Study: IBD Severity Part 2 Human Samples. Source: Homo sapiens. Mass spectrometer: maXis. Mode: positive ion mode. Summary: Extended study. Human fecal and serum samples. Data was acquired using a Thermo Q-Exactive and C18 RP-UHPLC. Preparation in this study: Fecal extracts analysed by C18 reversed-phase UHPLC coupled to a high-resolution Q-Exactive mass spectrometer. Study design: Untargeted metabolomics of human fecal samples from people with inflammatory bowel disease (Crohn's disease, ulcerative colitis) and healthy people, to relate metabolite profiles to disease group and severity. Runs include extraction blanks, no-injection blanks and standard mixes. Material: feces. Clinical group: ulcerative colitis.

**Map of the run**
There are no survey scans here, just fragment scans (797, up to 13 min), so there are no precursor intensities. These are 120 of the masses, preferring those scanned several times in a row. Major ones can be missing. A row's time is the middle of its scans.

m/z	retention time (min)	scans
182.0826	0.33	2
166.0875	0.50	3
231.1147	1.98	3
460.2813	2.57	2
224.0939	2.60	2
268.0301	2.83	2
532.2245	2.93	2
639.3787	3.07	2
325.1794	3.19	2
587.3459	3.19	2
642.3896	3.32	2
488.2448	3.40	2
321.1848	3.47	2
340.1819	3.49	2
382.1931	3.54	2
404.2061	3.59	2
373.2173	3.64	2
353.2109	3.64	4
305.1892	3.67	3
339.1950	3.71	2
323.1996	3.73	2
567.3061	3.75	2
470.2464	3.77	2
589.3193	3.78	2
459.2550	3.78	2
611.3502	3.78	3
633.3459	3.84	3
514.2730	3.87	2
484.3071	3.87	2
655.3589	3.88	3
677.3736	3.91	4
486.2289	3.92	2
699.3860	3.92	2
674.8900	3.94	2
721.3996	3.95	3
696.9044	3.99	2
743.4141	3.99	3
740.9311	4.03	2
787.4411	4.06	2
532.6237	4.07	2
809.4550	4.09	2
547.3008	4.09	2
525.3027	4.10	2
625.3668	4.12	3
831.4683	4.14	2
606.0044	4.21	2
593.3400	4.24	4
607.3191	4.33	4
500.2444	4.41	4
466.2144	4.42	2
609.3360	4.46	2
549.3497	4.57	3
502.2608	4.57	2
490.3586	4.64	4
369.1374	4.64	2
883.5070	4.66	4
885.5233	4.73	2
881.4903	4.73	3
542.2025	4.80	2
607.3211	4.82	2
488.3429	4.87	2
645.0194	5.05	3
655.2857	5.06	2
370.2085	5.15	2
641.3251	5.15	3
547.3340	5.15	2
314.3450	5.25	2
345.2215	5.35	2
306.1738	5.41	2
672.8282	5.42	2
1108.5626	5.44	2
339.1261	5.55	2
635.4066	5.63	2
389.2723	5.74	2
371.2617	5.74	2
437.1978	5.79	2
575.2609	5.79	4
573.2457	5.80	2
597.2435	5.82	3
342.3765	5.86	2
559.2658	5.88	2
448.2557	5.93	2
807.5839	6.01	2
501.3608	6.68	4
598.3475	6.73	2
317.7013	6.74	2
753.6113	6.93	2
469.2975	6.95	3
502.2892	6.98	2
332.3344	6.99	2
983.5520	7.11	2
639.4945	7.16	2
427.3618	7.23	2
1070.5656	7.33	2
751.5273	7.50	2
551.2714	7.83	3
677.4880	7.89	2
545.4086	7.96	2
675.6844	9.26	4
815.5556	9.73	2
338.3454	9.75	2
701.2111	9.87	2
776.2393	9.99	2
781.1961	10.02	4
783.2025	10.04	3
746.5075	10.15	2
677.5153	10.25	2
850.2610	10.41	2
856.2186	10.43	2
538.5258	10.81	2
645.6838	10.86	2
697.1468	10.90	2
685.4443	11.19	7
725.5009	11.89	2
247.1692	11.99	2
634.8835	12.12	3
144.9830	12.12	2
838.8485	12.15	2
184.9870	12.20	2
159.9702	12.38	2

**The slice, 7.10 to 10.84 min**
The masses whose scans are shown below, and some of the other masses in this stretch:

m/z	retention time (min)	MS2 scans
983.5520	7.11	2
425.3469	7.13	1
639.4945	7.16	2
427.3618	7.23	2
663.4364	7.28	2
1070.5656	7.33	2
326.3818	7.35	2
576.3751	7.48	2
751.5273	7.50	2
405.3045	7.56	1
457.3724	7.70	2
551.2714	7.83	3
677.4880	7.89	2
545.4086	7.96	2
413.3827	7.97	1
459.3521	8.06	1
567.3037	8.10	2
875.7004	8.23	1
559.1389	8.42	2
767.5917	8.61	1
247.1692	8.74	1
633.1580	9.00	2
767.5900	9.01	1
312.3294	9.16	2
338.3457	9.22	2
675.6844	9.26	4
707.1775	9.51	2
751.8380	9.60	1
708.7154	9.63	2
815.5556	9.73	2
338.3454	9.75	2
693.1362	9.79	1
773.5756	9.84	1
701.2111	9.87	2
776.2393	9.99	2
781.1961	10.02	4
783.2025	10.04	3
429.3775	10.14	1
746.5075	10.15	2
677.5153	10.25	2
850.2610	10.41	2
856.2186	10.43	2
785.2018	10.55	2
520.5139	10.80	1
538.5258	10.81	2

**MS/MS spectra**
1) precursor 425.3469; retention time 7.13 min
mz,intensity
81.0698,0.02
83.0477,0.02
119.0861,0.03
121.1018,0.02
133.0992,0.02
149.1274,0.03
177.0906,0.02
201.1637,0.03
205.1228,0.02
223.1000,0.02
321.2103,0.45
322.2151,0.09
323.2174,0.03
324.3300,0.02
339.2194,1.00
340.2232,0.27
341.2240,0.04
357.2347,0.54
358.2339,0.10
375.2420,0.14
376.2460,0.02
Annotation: Tentative composition C29H45O2+. Much of the strong signal is not assigned to this ion.

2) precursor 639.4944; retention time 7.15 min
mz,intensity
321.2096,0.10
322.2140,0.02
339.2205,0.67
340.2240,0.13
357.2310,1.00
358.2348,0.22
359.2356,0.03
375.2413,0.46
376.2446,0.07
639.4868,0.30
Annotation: Tentative composition C36H67N2O7+. This spectrum alone may not be enough to confirm it.

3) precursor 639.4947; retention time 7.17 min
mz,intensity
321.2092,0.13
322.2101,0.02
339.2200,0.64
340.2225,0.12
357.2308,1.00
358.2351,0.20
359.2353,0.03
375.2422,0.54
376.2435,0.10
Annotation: Tentative composition C36H67N2O7+. This spectrum alone may not be enough to confirm it. Much of the strong signal is not assigned to this ion.

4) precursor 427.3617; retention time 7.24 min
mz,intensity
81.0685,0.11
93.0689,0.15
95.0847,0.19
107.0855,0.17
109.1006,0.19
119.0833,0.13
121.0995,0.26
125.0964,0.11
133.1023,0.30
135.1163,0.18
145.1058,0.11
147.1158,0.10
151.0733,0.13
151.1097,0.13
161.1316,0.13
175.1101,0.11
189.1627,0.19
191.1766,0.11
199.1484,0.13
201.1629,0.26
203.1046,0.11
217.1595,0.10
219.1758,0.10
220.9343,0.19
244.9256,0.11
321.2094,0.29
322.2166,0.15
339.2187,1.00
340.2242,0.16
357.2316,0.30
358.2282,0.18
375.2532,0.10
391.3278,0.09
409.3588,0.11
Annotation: Tentative composition C29H47O2+. This scan alone may not settle the call. (p = 0.69).
Fragment ions:
81.0685 C6H9+
93.0689 C7H9+
95.0847 C7H11+
107.0855 C8H11+
109.1006 C8H13+
119.0833 C9H11+
121.0995 C9H13+
125.0964 C8H13O+
133.1023 C10H13+
135.1163 C10H15+
147.1158 C11H15+
151.0733 C9H11O2+
151.1097 C10H15O+
161.1316 C12H17+
175.1101 C12H15O+
189.1627 C14H21+
191.1766 C14H23+
199.1484 C15H19+
201.1629 C15H21+
203.1046 C13H15O2+
217.1595 C15H21O+
Chance of each structure for C29H46O2 [M+H]+:
CC(C)=CCCC(C)=CCCC(C)CCCC1(C)CCc2c(C)c(O)c(C)c(C)c2O1 0.28
CC(C)=CCCC(C)=CCCC(C)=CCCC(C)CCc1c(C)c(O)c(C)c(C)c1O 0.05
something else 0.67

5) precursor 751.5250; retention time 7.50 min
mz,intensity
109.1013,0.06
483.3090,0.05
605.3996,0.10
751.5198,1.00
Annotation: Tentative composition C41H77NaO8P+. (p = 0.53).
Fragment ions:
109.1013 C8H13+
483.3090 C23H48O8P+
751.5198 C41H77NaO8P+ (precursor)

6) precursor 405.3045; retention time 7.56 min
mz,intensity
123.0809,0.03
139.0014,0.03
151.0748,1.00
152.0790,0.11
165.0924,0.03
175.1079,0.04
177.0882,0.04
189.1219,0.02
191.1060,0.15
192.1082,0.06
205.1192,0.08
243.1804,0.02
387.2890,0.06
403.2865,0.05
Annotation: [M+H]+ of C25H40O4; probably 11'-Carboxy-gamma-chromanol, Cc1c(O)cc2c(c1C)OC(C)(CCCC(C)CCCC(C)CCC(=O)O)CC2 or a near isomer. (p = 0.71). Likely class: Prenol lipids.
Fragment ions:
151.0748 C9H11O2+
191.1060 C12H15O2+
205.1192 C13H17O2+
387.2890 C25H39O3+

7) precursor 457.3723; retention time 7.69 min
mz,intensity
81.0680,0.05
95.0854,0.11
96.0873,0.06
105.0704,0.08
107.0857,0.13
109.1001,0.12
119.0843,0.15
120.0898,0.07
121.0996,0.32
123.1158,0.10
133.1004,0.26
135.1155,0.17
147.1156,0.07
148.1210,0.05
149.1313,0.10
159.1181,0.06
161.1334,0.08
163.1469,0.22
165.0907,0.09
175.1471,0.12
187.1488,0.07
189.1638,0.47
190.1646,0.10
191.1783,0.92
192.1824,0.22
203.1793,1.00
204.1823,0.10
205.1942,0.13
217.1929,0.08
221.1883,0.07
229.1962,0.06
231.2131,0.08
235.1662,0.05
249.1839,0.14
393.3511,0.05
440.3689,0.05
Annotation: Tentatively Oleanolic acid, CC1(C)CCC2(C(=O)O)CCC3(C)C(=CCC4C5(C)CCC(O)C(C)(C)C5CCC43C)C2C1 or a related isomer (C30H48O3, [M+H]+). (p = 0.68). Likely class: Prenol lipids.
Fragment ions:
81.0680 C6H9+
95.0854 C7H11+
105.0704 C8H9+
107.0857 C8H11+
109.1001 C8H13+
119.0843 C9H11+
121.0996 C9H13+
123.1158 C9H15+
133.1004 C10H13+
135.1155 C10H15+
147.1156 C11H15+
149.1313 C11H17+
161.1334 C12H17+
163.1469 C12H19+
165.0907 C10H13O2+
175.1471 C13H19+
187.1488 C14H19+
189.1638 C14H21+
191.1783 C14H23+
203.1793 C15H23+
205.1942 C15H25+
217.1929 C16H25+
221.1883 C15H25O+
229.1962 C17H25+
235.1662 C15H23O2+
249.1839 C16H25O2+
393.3511 C29H45+
Chance of each structure for C30H48O3 [M+H]+:
Oleanolic acid, CC1(C)CCC2(C(=O)O)CCC3(C)C(=CCC4C5(C)CCC(O)C(C)(C)C5CCC43C)C2C1 0.21
Ursolic acid, CC1CCC2(C(=O)O)CCC3(C)C(=CCC4C5(C)CCC(O)C(C)(C)C5CCC43C)C2C1C 0.12
Katonic acid, CC1(C(=O)O)CCC2(C)CCC3(C)C(=CCC4C5(C)CCC(O)C(C)(C)C5CCC43C)C2C1 0.07
Ursolic acid (Malol), CC1CC(C(=O)O)C2CCC3(C)C(=CCC4C5(C)CCC(O)C(C)(C)C5CCC43C)C2C1C 0.05
Oleanolic Acid (Caryophyllin), CC1(C)CC(C(=O)O)C2CCC3(C)C(=CCC4C5(C)CCC(O)C(C)(C)C5CCC43C)C2C1 0.05
something else 0.50

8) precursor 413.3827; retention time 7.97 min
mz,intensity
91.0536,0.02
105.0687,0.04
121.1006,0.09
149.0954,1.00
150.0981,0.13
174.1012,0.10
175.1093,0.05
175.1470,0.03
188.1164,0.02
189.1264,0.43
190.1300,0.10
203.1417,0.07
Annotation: Tentatively alpha-Tocopherol, Cc1c(C)c2c(c(C)c1O)CCC(C)(CCCC(C)CCCC(C)CCCC(C)C)O2 or a related isomer (C29H50O2, [M+H-H2O]+). (p = 0.59). Likely class: Prenol lipids.
Fragment ions:
121.1006 C9H13+
149.0954 C10H13O+
175.1093 C12H15O+
189.1264 C13H17O+
203.1417 C14H19O+

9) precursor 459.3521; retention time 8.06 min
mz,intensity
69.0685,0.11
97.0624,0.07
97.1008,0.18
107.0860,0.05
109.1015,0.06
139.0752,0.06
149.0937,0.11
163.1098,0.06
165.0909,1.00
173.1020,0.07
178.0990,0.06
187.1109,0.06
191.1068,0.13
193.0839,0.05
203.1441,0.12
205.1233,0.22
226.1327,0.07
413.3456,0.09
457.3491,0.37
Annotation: Tentative composition C29H47O4+. This scan alone may not settle the call. (p = 0.61).
Fragment ions:
69.0685 C5H9+
97.0624 C6H9O+
97.1008 C7H13+
107.0860 C8H11+
109.1015 C8H13+
139.0752 C8H11O2+
149.0937 C10H13O+
163.1098 C11H15O+
165.0909 C10H13O2+
187.1109 C13H15O+
191.1068 C12H15O2+
193.0839 C11H13O3+
203.1441 C14H19O+
205.1233 C13H17O2+
Chance of each structure for C29H46O4 [M+H]+:
CC(=CCCC(C)CCCC(C)CCCC1(C)CCc2c(C)c(O)c(C)c(C)c2O1)C(=O)O (in silico) 0.07
Cc1c(C)c2c(c(C=O)c1O)CCC(C)(C(=O)CCC(C)CCCC(C)CCCC(C)C)O2 0.05
something else 0.88

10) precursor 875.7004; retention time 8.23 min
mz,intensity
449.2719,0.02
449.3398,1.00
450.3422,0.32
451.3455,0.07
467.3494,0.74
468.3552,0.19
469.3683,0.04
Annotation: Tentative composition C58H92NaO4+. Another ion of the same compound would help confirm this. (p = 0.67).
Fragment ions:
469.3683 C31H49O3+

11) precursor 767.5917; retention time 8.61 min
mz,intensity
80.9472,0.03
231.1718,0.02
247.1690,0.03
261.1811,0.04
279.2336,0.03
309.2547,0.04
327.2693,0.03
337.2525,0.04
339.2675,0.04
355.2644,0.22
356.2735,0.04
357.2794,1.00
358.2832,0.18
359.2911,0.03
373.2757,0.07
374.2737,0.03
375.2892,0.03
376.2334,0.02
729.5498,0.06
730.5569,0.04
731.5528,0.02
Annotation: Tentative composition C48H79O7+. This scan alone may not settle the call. (p = 0.53).
Fragment ions:
261.1811 C17H25O2+
355.2644 C24H35O2+
357.2794 C24H37O2+
373.2757 C24H37O3+

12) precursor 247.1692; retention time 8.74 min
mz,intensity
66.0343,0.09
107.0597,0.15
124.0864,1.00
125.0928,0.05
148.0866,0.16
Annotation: Tentative composition C12H19N6+. This scan alone may not settle the call. (p = 0.72).
Fragment ions:
66.0343 C4H4N+
107.0597 C6H7N2+
124.0864 C6H10N3+
148.0866 C8H10N3+

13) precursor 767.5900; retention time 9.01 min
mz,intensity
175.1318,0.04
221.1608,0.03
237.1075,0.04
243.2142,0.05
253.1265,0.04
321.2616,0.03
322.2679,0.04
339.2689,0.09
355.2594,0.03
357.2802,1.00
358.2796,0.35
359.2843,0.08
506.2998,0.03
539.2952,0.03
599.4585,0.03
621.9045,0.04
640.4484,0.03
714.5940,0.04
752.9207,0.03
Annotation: Ion C48H79O7+, likely [M+H]+ of C48H78O7; structure open. This scan alone may not settle the call. (p = 0.73).
Fragment ions:
175.1318 C9H19O3+
253.1265 C10H21O7+
339.2689 C24H35O+
357.2802 C24H37O2+
Chance of each structure for C48H78O7 [M+H]+:
CC(CCC(=O)OC1CCC2(C)C(C1)CC(O)C1C2CCC2(C)C(C(C)CCC(=O)O)CCC12)C1CCC2C3C(O)CC4CC(O)CCC4(C)C3CCC12C 0.08
CC(CCC(=O)OC1CCC2(C)C(CCC3C2CC(O)C2(C)C(C(C)CCC(=O)O)CCC32)C1)C1CCC2C3CCC4CC(O)CCC4(C)C3CC(O)C12C 0.06
something else 0.86

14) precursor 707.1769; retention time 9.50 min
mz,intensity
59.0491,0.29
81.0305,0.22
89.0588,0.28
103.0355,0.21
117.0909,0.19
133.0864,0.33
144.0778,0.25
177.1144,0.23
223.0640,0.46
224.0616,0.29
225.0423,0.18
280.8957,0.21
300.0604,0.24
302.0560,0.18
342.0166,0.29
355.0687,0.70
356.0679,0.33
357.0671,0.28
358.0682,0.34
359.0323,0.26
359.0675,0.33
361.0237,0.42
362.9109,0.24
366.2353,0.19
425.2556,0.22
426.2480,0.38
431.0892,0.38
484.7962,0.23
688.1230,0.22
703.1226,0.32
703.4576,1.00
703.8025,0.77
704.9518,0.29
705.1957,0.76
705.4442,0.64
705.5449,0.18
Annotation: Tentative composition C30H36NaO18+. Another ion of the same compound would help confirm this.

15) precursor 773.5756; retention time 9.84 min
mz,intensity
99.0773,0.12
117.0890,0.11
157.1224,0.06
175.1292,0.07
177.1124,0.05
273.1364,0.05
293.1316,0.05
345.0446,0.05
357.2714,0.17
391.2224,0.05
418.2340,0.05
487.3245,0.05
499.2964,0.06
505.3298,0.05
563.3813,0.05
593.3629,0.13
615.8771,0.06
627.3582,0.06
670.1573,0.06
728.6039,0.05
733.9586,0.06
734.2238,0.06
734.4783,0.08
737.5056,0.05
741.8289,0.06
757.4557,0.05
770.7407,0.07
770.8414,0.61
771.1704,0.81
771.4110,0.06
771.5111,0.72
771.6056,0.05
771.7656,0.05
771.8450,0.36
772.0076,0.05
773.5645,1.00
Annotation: Tentative composition C48H78NaO6+. Another ion of the same compound would help confirm this. Much of the strong signal is not assigned to this ion.

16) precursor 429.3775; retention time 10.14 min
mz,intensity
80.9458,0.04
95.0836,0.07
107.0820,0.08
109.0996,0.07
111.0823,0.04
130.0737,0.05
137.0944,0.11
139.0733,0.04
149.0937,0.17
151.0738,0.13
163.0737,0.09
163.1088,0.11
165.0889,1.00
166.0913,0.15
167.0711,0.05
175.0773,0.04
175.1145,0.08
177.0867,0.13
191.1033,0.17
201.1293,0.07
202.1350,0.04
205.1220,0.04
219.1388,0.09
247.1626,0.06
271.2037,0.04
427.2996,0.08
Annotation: Tentative composition C29H49O2+. This scan alone may not settle the call. (p = 0.86).
Fragment ions:
95.0836 C7H11+
109.0996 C8H13+
137.0944 C9H13O+
149.0937 C10H13O+
151.0738 C9H11O2+
163.0737 C10H11O2+
165.0889 C10H13O2+
191.1033 C12H15O2+
205.1220 C13H17O2+
219.1388 C14H19O2+

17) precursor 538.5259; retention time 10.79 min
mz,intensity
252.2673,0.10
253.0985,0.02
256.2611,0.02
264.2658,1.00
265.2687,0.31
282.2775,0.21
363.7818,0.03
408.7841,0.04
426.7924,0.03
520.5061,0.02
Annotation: Probably Cer 34:1;O2, C34H67NO3, as [M+H]+. (p = 0.76).
Fragment ions:
252.2673 C17H34N+
264.2658 C18H34N+
282.2775 C18H36NO+

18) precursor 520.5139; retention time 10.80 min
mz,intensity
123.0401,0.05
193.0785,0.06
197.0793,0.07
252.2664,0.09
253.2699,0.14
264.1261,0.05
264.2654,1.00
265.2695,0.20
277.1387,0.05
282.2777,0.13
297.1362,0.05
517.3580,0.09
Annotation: Elutes with scan 17, and the two masses fit one molecule, C34H67NO3, as [M+H]+ there and [M+H-H2O]+ here. Tentatively the lipid Cer 34:1;O2 (C34H67NO3, [M+H-H2O]+). Another ion of the same compound would help confirm this. (p = 0.52).
Fragment ions:
252.2664 C17H34N+
264.2654 C18H34N+
282.2777 C18H36NO+

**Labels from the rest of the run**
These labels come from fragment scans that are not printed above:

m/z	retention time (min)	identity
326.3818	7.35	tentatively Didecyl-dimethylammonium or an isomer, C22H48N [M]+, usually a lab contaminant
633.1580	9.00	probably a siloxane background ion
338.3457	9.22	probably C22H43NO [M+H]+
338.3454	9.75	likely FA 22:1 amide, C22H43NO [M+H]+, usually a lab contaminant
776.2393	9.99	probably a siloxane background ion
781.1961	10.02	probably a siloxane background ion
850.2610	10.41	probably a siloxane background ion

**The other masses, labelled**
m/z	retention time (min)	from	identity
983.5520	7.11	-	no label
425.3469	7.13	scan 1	tentatively C29H45O2+ (the spectrum may be mixed)
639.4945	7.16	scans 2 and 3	tentatively C36H67N2O7+
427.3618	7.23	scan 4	tentatively C29H47O2+
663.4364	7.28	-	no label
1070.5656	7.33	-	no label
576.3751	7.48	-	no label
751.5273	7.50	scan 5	tentatively C41H77NaO8P+
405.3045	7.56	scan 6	likely 11'-Carboxy-gamma-chromanol or an isomer, C25H40O4 [M+H]+
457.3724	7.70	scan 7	tentatively Oleanolic acid or an isomer, C30H48O3 [M+H]+
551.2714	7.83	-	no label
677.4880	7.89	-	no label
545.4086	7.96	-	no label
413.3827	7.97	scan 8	tentatively alpha-Tocopherol or an isomer, C29H50O2 [M+H-H2O]+
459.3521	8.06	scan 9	tentatively C29H47O4+
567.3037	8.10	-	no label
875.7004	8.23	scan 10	tentatively C58H92NaO4+
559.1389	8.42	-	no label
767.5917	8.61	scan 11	tentatively C48H79O7+
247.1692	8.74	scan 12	tentatively C12H19N6+
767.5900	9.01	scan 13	probably C48H78O7 [M+H]+
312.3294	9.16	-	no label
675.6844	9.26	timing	probably [2M+H]+ of the molecule that gives 338.3457 (C22H43NO)
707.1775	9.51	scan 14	tentatively C30H36NaO18+
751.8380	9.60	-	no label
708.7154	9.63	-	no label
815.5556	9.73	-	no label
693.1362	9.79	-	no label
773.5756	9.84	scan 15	tentatively C48H78NaO6+ (the spectrum may be mixed)
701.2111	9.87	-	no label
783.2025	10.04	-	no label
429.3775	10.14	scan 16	tentatively C29H49O2+
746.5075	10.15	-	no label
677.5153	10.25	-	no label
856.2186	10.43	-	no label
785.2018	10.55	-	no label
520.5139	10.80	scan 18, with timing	probably [M+H-H2O]+ of the molecule that gives 538.5258 (likely Cer 34:1;O2)
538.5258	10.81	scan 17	likely Cer 34:1;O2, C34H67NO3 [M+H]+

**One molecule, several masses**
- At 9.22 min, 2 masses probably come from one molecule, C22H43NO: 338.3457 [M+H]+ and 675.6844 [2M+H]+.
- At 10.81 min, 2 masses probably come from one molecule, likely Cer 34:1;O2 (C34H67NO3): 538.5258 [M+H]+ and 520.5139 [M+H-H2O]+.